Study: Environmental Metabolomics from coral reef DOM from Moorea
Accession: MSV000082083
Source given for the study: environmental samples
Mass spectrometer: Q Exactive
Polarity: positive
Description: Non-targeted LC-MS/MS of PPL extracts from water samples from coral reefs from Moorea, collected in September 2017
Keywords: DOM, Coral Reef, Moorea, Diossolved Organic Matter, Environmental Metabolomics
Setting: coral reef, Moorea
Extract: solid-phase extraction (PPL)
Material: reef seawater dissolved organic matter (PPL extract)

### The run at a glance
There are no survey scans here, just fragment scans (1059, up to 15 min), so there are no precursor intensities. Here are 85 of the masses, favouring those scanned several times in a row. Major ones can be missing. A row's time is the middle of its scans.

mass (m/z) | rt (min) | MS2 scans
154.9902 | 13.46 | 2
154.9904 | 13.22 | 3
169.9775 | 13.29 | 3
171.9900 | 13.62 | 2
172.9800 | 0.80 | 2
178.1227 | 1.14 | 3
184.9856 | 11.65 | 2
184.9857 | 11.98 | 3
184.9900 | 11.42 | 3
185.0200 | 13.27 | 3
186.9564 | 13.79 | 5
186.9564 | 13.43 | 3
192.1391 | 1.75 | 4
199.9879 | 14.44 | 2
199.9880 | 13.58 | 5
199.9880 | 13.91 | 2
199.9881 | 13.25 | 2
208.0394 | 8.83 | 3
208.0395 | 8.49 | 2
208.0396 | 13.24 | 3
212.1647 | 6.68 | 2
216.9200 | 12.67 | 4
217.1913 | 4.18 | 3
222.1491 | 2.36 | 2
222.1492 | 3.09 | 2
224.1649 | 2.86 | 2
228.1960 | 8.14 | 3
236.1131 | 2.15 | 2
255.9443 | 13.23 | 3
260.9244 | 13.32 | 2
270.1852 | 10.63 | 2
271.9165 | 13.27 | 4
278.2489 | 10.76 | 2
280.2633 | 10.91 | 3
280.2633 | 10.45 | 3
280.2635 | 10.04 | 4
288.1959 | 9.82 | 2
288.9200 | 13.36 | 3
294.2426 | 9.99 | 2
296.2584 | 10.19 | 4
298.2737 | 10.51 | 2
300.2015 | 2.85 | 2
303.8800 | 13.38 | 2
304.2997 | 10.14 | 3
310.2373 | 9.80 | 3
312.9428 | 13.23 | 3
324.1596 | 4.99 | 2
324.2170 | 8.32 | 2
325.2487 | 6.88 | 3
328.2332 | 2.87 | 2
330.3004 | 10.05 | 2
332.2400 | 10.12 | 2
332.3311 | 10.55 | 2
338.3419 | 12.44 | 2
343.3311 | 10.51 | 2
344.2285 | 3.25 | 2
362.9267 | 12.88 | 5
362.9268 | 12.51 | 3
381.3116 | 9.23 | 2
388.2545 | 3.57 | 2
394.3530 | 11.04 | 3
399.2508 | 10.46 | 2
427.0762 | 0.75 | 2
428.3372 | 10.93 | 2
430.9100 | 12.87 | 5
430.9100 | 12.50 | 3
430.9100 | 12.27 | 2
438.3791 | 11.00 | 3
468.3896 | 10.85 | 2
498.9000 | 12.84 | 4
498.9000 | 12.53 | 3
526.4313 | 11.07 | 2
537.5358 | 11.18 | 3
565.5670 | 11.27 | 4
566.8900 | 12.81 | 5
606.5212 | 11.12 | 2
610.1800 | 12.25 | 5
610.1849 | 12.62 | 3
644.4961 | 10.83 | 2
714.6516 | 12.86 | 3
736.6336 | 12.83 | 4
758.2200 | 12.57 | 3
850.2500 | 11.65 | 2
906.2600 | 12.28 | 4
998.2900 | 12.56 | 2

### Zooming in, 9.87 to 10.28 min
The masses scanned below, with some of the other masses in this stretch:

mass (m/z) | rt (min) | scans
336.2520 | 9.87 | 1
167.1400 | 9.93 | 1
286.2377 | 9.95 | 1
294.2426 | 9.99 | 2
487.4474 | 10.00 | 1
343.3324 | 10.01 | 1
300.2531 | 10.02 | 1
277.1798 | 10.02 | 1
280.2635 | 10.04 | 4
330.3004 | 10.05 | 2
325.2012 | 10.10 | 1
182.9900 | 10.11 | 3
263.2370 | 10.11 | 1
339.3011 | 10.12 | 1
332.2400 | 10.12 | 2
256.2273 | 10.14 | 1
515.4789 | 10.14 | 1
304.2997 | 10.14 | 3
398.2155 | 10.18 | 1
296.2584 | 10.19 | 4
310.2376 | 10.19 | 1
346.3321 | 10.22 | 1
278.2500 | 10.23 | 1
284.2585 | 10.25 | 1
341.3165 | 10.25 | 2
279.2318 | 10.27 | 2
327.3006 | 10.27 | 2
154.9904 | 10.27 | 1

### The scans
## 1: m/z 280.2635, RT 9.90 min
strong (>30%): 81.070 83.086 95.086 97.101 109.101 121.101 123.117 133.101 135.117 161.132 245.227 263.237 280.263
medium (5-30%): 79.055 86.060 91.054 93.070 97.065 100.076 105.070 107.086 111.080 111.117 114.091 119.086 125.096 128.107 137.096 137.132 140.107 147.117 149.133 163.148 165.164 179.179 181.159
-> Composition C18H34NO+; not identified further. Confidence 0.99.
Peak assignments:
  m/z 280.263 precursor
  m/z 263.237 C18H31O+ (NH3 lost)
  m/z 245.227 C18H29+ (H2O + NH3 lost)
  m/z 181.159 C12H21O+ (C6H13N lost)
  m/z 179.179 C13H23+
  m/z 165.164 C12H21+
  m/z 163.148 C12H19+
  m/z 149.133 C11H17+
  m/z 147.117 C11H15+
  m/z 140.107 C8H14NO+
  m/z 137.132 C10H17+
  m/z 137.096 C9H13O+
  m/z 135.117 C10H15+
  m/z 133.101 C10H13+
  m/z 128.107 C7H14NO+
  m/z 125.096 C8H13O+
  m/z 123.117 C9H15+
  m/z 121.101 C9H13+
  m/z 119.086 C9H11+
  m/z 114.091 C6H12NO+
  m/z 111.117 C8H15+
  m/z 111.080 C7H11O+
  m/z 109.101 C8H13+
  m/z 107.086 C8H11+
  m/z 105.070 C8H9+
  m/z 100.076 C5H10NO+
  m/z 97.101 C7H13+
  m/z 97.065 C6H9O+
  m/z 95.086 C7H11+
  m/z 93.070 C7H9+
  m/z 91.054 C7H7+
  m/z 86.060 C4H8NO+
  m/z 83.086 C6H11+
  m/z 81.070 C6H9+
  m/z 79.055 C6H7+

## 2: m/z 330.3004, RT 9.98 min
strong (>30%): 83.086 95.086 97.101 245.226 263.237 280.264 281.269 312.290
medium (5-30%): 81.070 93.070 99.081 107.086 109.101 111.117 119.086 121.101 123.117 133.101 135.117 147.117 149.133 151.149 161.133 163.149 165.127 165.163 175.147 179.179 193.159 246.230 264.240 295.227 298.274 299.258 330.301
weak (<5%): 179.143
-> Composition C19H40NO3+; not identified further. Confidence 0.99.
Peak assignments:
  m/z 330.301 precursor
  m/z 312.290 C19H38NO2+ (H2O lost)
  m/z 299.258 C18H35O3+ (CH5N lost)
  m/z 298.274 C18H36NO2+ (CH4O lost)
  m/z 280.264 C18H34NO+
  m/z 263.237 C18H31O+
  m/z 245.226 C18H29+
  m/z 179.179 C13H23+
  m/z 179.143 C12H19O+
  m/z 175.147 C13H19+
  m/z 165.163 C12H21+
  m/z 165.127 C11H17O+
  m/z 163.149 C12H19+
  m/z 161.133 C12H17+
  m/z 151.149 C11H19+
  m/z 149.133 C11H17+
  m/z 147.117 C11H15+
  m/z 135.117 C10H15+
  m/z 133.101 C10H13+
  m/z 123.117 C9H15+
  m/z 121.101 C9H13+
  m/z 119.086 C9H11+
  m/z 111.117 C8H15+
  m/z 109.101 C8H13+
  m/z 107.086 C8H11+
  m/z 99.081 C6H11O+
  m/z 97.101 C7H13+
  m/z 95.086 C7H11+
  m/z 93.070 C7H9+
  m/z 83.086 C6H11+
  m/z 81.070 C6H9+

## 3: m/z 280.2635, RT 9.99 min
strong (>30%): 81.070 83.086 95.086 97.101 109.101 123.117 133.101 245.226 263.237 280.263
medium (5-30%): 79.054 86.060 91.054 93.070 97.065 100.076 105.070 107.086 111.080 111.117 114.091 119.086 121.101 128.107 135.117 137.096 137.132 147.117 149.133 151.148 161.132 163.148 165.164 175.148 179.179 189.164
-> Composition C18H34NO+; not identified further. Confidence 0.99. Likely class: Fatty Acyls.
Peak assignments:
  m/z 280.263 precursor
  m/z 263.237 C18H31O+ (NH3 lost)
  m/z 245.226 C18H29+ (H2O + NH3 lost)
  m/z 179.179 C13H23+
  m/z 165.164 C12H21+
  m/z 163.148 C12H19+
  m/z 151.148 C11H19+
  m/z 149.133 C11H17+
  m/z 147.117 C11H15+
  m/z 137.132 C10H17+
  m/z 137.096 C9H13O+
  m/z 135.117 C10H15+
  m/z 133.101 C10H13+
  m/z 128.107 C7H14NO+
  m/z 123.117 C9H15+
  m/z 121.101 C9H13+
  m/z 119.086 C9H11+
  m/z 114.091 C6H12NO+
  m/z 111.117 C8H15+
  m/z 111.080 C7H11O+
  m/z 109.101 C8H13+
  m/z 107.086 C8H11+
  m/z 105.070 C8H9+
  m/z 100.076 C5H10NO+
  m/z 97.101 C7H13+
  m/z 97.065 C6H9O+
  m/z 95.086 C7H11+
  m/z 93.070 C7H9+
  m/z 91.054 C7H7+
  m/z 86.060 C4H8NO+
  m/z 83.086 C6H11+
  m/z 81.070 C6H9+
  m/z 79.054 C6H7+

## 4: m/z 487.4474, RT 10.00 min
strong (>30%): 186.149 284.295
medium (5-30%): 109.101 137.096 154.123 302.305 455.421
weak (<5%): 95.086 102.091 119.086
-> Best ion formula, uncertain: C28H59N2O4+. Confidence 0.65.
Peak assignments:
  m/z 455.421 C27H55N2O3+ (CH4O lost)
  m/z 302.305 C18H40NO2+
  m/z 284.295 C18H38NO+
  m/z 186.149 C10H20NO2+
  m/z 154.123 C9H16NO+
  m/z 137.096 C9H13O+
  m/z 109.101 C8H13+

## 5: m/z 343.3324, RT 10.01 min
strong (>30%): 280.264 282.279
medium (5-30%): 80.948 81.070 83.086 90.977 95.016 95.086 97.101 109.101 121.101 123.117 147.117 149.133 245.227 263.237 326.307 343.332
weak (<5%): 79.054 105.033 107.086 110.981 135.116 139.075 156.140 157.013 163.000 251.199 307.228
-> Likely formula C20H42N2O2 ([M+H]+, ion C20H43N2O2+). Confidence 0.78.
Peak assignments:
  m/z 343.332 precursor
  m/z 326.307 C20H40NO2+ (NH3 lost)
  m/z 282.279 C18H36NO+ (C2H7NO lost)
  m/z 280.264 C18H34NO+
  m/z 149.133 C11H17+
  m/z 147.117 C11H15+
  m/z 139.075 C8H11O2+
  m/z 123.117 C9H15+
  m/z 121.101 C9H13+
  m/z 109.101 C8H13+
  m/z 97.101 C7H13+
  m/z 95.086 C7H11+
  m/z 83.086 C6H11+
  m/z 81.070 C6H9+

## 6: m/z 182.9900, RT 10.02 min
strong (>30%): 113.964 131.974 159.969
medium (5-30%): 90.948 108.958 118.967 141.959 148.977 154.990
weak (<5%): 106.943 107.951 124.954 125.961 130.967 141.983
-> Reads as inorganic or metal-containing ion. Confidence 0.80.

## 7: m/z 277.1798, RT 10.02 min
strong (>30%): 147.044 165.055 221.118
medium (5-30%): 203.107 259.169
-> Composition C17H25O3+; not identified further. Confidence 1.00.
Peak assignments:
  m/z 259.169 C17H23O2+ (H2O lost)
  m/z 221.118 C13H17O3+ (C4H8 lost)
  m/z 203.107 C13H15O2+ (C4H10O lost)
  m/z 165.055 C9H9O3+
  m/z 147.044 C9H7O2+

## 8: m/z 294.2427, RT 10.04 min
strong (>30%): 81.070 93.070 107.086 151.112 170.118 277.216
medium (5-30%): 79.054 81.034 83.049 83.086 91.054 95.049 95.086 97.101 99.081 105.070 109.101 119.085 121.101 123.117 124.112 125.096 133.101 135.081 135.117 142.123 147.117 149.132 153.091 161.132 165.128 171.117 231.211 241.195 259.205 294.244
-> Composition C18H32NO2+; not identified further. Confidence 0.93.
Peak assignments:
  m/z 294.244 precursor
  m/z 277.216 C18H29O2+ (NH3 lost)
  m/z 259.205 C18H27O+ (H2O + NH3 lost)
  m/z 241.195 C18H25+ (2 H2O + NH3 lost)
  m/z 231.211 C17H27+ (CH5NO2 lost)
  m/z 170.118 C9H16NO2+
  m/z 165.128 C11H17O+
  m/z 161.132 C12H17+
  m/z 153.091 C9H13O2+
  m/z 151.112 C10H15O+
  m/z 149.132 C11H17+
  m/z 147.117 C11H15+
  m/z 142.123 C8H16NO+
  m/z 135.117 C10H15+
  m/z 135.081 C9H11O+
  m/z 133.101 C10H13+
  m/z 125.096 C8H13O+
  m/z 124.112 C8H14N+
  m/z 123.117 C9H15+
  m/z 121.101 C9H13+
  m/z 119.085 C9H11+
  m/z 109.101 C8H13+
  m/z 107.086 C8H11+
  m/z 105.070 C8H9+
  m/z 99.081 C6H11O+
  m/z 97.101 C7H13+
  m/z 95.086 C7H11+
  m/z 95.049 C6H7O+
  m/z 93.070 C7H9+
  m/z 91.054 C7H7+
  m/z 83.086 C6H11+
  m/z 83.049 C5H7O+
  m/z 81.070 C6H9+
  m/z 81.034 C5H5O+
  m/z 79.054 C6H7+

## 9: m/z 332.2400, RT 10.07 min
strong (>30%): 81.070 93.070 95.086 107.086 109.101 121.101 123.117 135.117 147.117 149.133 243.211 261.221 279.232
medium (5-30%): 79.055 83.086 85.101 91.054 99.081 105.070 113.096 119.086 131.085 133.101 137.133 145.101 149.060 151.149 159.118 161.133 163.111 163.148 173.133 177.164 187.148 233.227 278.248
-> By mass alone: 173.133 C13H17+, 163.148 C12H19+, 161.133 C12H17+, 151.149 C11H19+, 149.133 C11H17+, 147.117 C11H15+, 145.101 C11H13+, 137.133 C10H17+, 135.117 C10H15+, 133.101 C10H13+, 131.085 C10H11+, 123.117 C9H15+, 121.101 C9H13+, 119.086 C9H11+, 113.096 C7H13O+, 109.101 C8H13+, 107.086 C8H11+, 105.070 C8H9+, 99.081 C6H11O+, 95.086 C7H11+, 93.070 C7H9+, 91.054 C7H7+, 85.101 C6H13+, 83.086 C6H11+, 81.070 C6H9+, 79.055 C6H7+. Possible markers: 91.054 (benzyl or tropylium). No confident formula. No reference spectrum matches.

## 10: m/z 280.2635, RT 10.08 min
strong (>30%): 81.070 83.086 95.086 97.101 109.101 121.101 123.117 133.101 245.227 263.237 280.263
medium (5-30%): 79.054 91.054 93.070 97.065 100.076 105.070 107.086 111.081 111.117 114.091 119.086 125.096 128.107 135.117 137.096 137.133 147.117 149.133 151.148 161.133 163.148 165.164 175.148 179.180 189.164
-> Composition C18H34NO+; not identified further. Confidence 0.99. Likely class: Fatty Acyls.
Peak assignments:
  m/z 280.263 precursor
  m/z 263.237 C18H31O+ (NH3 lost)
  m/z 245.227 C18H29+ (H2O + NH3 lost)
  m/z 179.180 C13H23+
  m/z 165.164 C12H21+
  m/z 163.148 C12H19+
  m/z 151.148 C11H19+
  m/z 149.133 C11H17+
  m/z 147.117 C11H15+
  m/z 137.133 C10H17+
  m/z 137.096 C9H13O+
  m/z 135.117 C10H15+
  m/z 133.101 C10H13+
  m/z 128.107 C7H14NO+
  m/z 125.096 C8H13O+
  m/z 123.117 C9H15+
  m/z 121.101 C9H13+
  m/z 119.086 C9H11+
  m/z 114.091 C6H12NO+
  m/z 111.117 C8H15+
  m/z 111.081 C7H11O+
  m/z 109.101 C8H13+
  m/z 107.086 C8H11+
  m/z 105.070 C8H9+
  m/z 100.076 C5H10NO+
  m/z 97.101 C7H13+
  m/z 97.065 C6H9O+
  m/z 95.086 C7H11+
  m/z 93.070 C7H9+
  m/z 91.054 C7H7+
  m/z 83.086 C6H11+
  m/z 81.070 C6H9+
  m/z 79.054 C6H7+

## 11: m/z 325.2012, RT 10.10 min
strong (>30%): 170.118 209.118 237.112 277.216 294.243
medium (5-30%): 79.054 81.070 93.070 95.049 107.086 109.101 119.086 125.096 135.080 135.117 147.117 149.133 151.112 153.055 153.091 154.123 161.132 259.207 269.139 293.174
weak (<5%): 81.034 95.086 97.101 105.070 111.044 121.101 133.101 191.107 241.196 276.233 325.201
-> Likely formula C18H28O5 ([M+H]+, ion C18H29O5+). A better scan would help confirm this. Confidence 0.76.
Peak assignments:
  m/z 325.201 precursor
  m/z 293.174 C17H25O4+ (CH4O lost)
  m/z 269.139 C14H21O5+ (C4H8 lost)
  m/z 237.112 C13H17O4+ (C5H12O lost)
  m/z 209.118 C12H17O3+
  m/z 161.132 C12H17+
  m/z 153.091 C9H13O2+
  m/z 153.055 C8H9O3+
  m/z 151.112 C10H15O+
  m/z 149.133 C11H17+
  m/z 147.117 C11H15+
  m/z 135.117 C10H15+
  m/z 135.080 C9H11O+
  m/z 125.096 C8H13O+
  m/z 121.101 C9H13+
  m/z 119.086 C9H11+
  m/z 111.044 C6H7O2+
  m/z 109.101 C8H13+
  m/z 107.086 C8H11+
  m/z 97.101 C7H13+
  m/z 95.086 C7H11+
  m/z 95.049 C6H7O+
  m/z 93.070 C7H9+
  m/z 81.070 C6H9+
  m/z 79.054 C6H7+

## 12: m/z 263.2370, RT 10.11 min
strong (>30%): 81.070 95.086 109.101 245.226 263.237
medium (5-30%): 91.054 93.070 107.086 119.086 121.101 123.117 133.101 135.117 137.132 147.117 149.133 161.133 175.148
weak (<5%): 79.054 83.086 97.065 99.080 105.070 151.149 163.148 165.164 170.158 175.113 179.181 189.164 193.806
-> Composition C18H31O+; not identified further. Confidence 1.00.
Peak assignments:
  m/z 263.237 precursor
  m/z 245.226 C18H29+ (H2O lost)
  m/z 189.164 C14H21+ (C4H10O lost)
  m/z 175.148 C13H19+ (C5H12O lost)
  m/z 165.164 C12H21+ (C6H10O lost)
  m/z 163.148 C12H19+
  m/z 161.133 C12H17+
  m/z 151.149 C11H19+
  m/z 149.133 C11H17+
  m/z 147.117 C11H15+
  m/z 137.132 C10H17+
  m/z 135.117 C10H15+
  m/z 133.101 C10H13+
  m/z 123.117 C9H15+
  m/z 121.101 C9H13+
  m/z 119.086 C9H11+
  m/z 109.101 C8H13+
  m/z 107.086 C8H11+
  m/z 105.070 C8H9+
  m/z 99.080 C6H11O+
  m/z 97.065 C6H9O+
  m/z 95.086 C7H11+
  m/z 93.070 C7H9+
  m/z 91.054 C7H7+
  m/z 83.086 C6H11+
  m/z 81.070 C6H9+
  m/z 79.054 C6H7+

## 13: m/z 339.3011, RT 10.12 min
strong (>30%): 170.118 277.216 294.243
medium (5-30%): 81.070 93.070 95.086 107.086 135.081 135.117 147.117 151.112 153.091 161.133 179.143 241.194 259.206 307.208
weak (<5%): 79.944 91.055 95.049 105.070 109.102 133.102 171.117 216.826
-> Losses from the precursor: C2H7N to 294.243. By mass alone: 170.118 C9H16NO2+, 161.133 C12H17+, 147.117 C11H15+, 135.117 C10H15+, 135.081 C9H11O+, 107.086 C8H11+, 95.086 C7H11+, 93.070 C7H9+, 81.070 C6H9+. Formula candidates: C20H39N2O2+, score 0.25. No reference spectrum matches.

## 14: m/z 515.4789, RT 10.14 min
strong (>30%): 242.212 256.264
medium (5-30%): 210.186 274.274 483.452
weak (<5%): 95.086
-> Best ion formula, uncertain: C30H63N2O4+. Confidence 0.84.
Peak assignments:
  m/z 483.452 C29H59N2O3+ (CH4O lost)
  m/z 274.274 C16H36NO2+
  m/z 256.264 C16H34NO+
  m/z 242.212 C14H28NO2+
  m/z 210.186 C13H24NO+

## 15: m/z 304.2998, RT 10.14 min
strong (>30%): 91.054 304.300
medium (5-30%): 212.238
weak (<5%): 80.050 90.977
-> [M]+ of C21H38N: Benzododecinium, CCCCCCCCCCCC[N+](C)(C)Cc1ccccc1, or an isomer much like it. Confidence 0.97.
Peak assignments:
  m/z 304.300 precursor
  m/z 212.238 C14H30N+ (C7H8 lost)
  m/z 91.054 C7H7+
  m/z 80.050 C5H6N+

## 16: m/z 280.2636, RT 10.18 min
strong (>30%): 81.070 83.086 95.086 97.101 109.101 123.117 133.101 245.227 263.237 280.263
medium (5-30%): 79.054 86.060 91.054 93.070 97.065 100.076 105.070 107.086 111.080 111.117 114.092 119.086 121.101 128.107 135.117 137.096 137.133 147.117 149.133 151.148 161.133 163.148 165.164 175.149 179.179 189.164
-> Composition C18H34NO+; not identified further. Confidence 0.99. Likely class: Fatty Acyls.
Peak assignments:
  m/z 280.263 precursor
  m/z 263.237 C18H31O+ (NH3 lost)
  m/z 245.227 C18H29+ (H2O + NH3 lost)
  m/z 179.179 C13H23+
  m/z 165.164 C12H21+
  m/z 163.148 C12H19+
  m/z 151.148 C11H19+
  m/z 149.133 C11H17+
  m/z 147.117 C11H15+
  m/z 137.133 C10H17+
  m/z 137.096 C9H13O+
  m/z 135.117 C10H15+
  m/z 133.101 C10H13+
  m/z 128.107 C7H14NO+
  m/z 123.117 C9H15+
  m/z 121.101 C9H13+
  m/z 119.086 C9H11+
  m/z 114.092 C6H12NO+
  m/z 111.117 C8H15+
  m/z 111.080 C7H11O+
  m/z 109.101 C8H13+
  m/z 107.086 C8H11+
  m/z 105.070 C8H9+
  m/z 100.076 C5H10NO+
  m/z 97.101 C7H13+
  m/z 97.065 C6H9O+
  m/z 95.086 C7H11+
  m/z 93.070 C7H9+
  m/z 91.054 C7H7+
  m/z 86.060 C4H8NO+
  m/z 83.086 C6H11+
  m/z 81.070 C6H9+
  m/z 79.054 C6H7+

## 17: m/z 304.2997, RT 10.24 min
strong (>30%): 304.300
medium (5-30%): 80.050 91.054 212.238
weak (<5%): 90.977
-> Composition C21H38N+; not identified further. Confidence 1.00. Likely class: Benzene and substituted derivatives.
Peak assignments:
  m/z 304.300 precursor
  m/z 212.238 C14H30N+ (C7H8 lost)
  m/z 91.054 C7H7+
  m/z 80.050 C5H6N+

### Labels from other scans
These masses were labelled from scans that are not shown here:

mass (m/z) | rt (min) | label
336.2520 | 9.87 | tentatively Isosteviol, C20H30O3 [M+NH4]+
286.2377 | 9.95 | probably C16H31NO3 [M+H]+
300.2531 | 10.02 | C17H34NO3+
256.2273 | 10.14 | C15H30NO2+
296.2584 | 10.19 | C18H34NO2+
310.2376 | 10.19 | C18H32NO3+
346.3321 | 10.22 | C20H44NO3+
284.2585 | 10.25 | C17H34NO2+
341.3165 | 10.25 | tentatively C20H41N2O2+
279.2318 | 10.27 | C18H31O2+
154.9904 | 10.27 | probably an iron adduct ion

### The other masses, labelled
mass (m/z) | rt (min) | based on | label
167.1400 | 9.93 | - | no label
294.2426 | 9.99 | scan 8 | C18H32NO2+
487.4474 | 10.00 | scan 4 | tentatively C28H59N2O4+
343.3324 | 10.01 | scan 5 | probably C20H42N2O2 [M+H]+
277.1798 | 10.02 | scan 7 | C17H25O3+
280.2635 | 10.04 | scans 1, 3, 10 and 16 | C18H34NO+
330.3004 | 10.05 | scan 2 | C19H40NO3+
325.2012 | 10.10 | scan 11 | probably C18H28O5 [M+H]+
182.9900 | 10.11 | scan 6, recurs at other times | probably an inorganic or metal-containing ion (perhaps background, or a peak's tail)
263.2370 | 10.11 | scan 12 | C18H31O+
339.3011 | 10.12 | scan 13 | no label
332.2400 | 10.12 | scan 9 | no label
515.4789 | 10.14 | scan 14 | tentatively C30H63N2O4+
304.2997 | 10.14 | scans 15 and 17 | Benzododecinium or an isomer, C21H38N [M]+, usually a lab contaminant
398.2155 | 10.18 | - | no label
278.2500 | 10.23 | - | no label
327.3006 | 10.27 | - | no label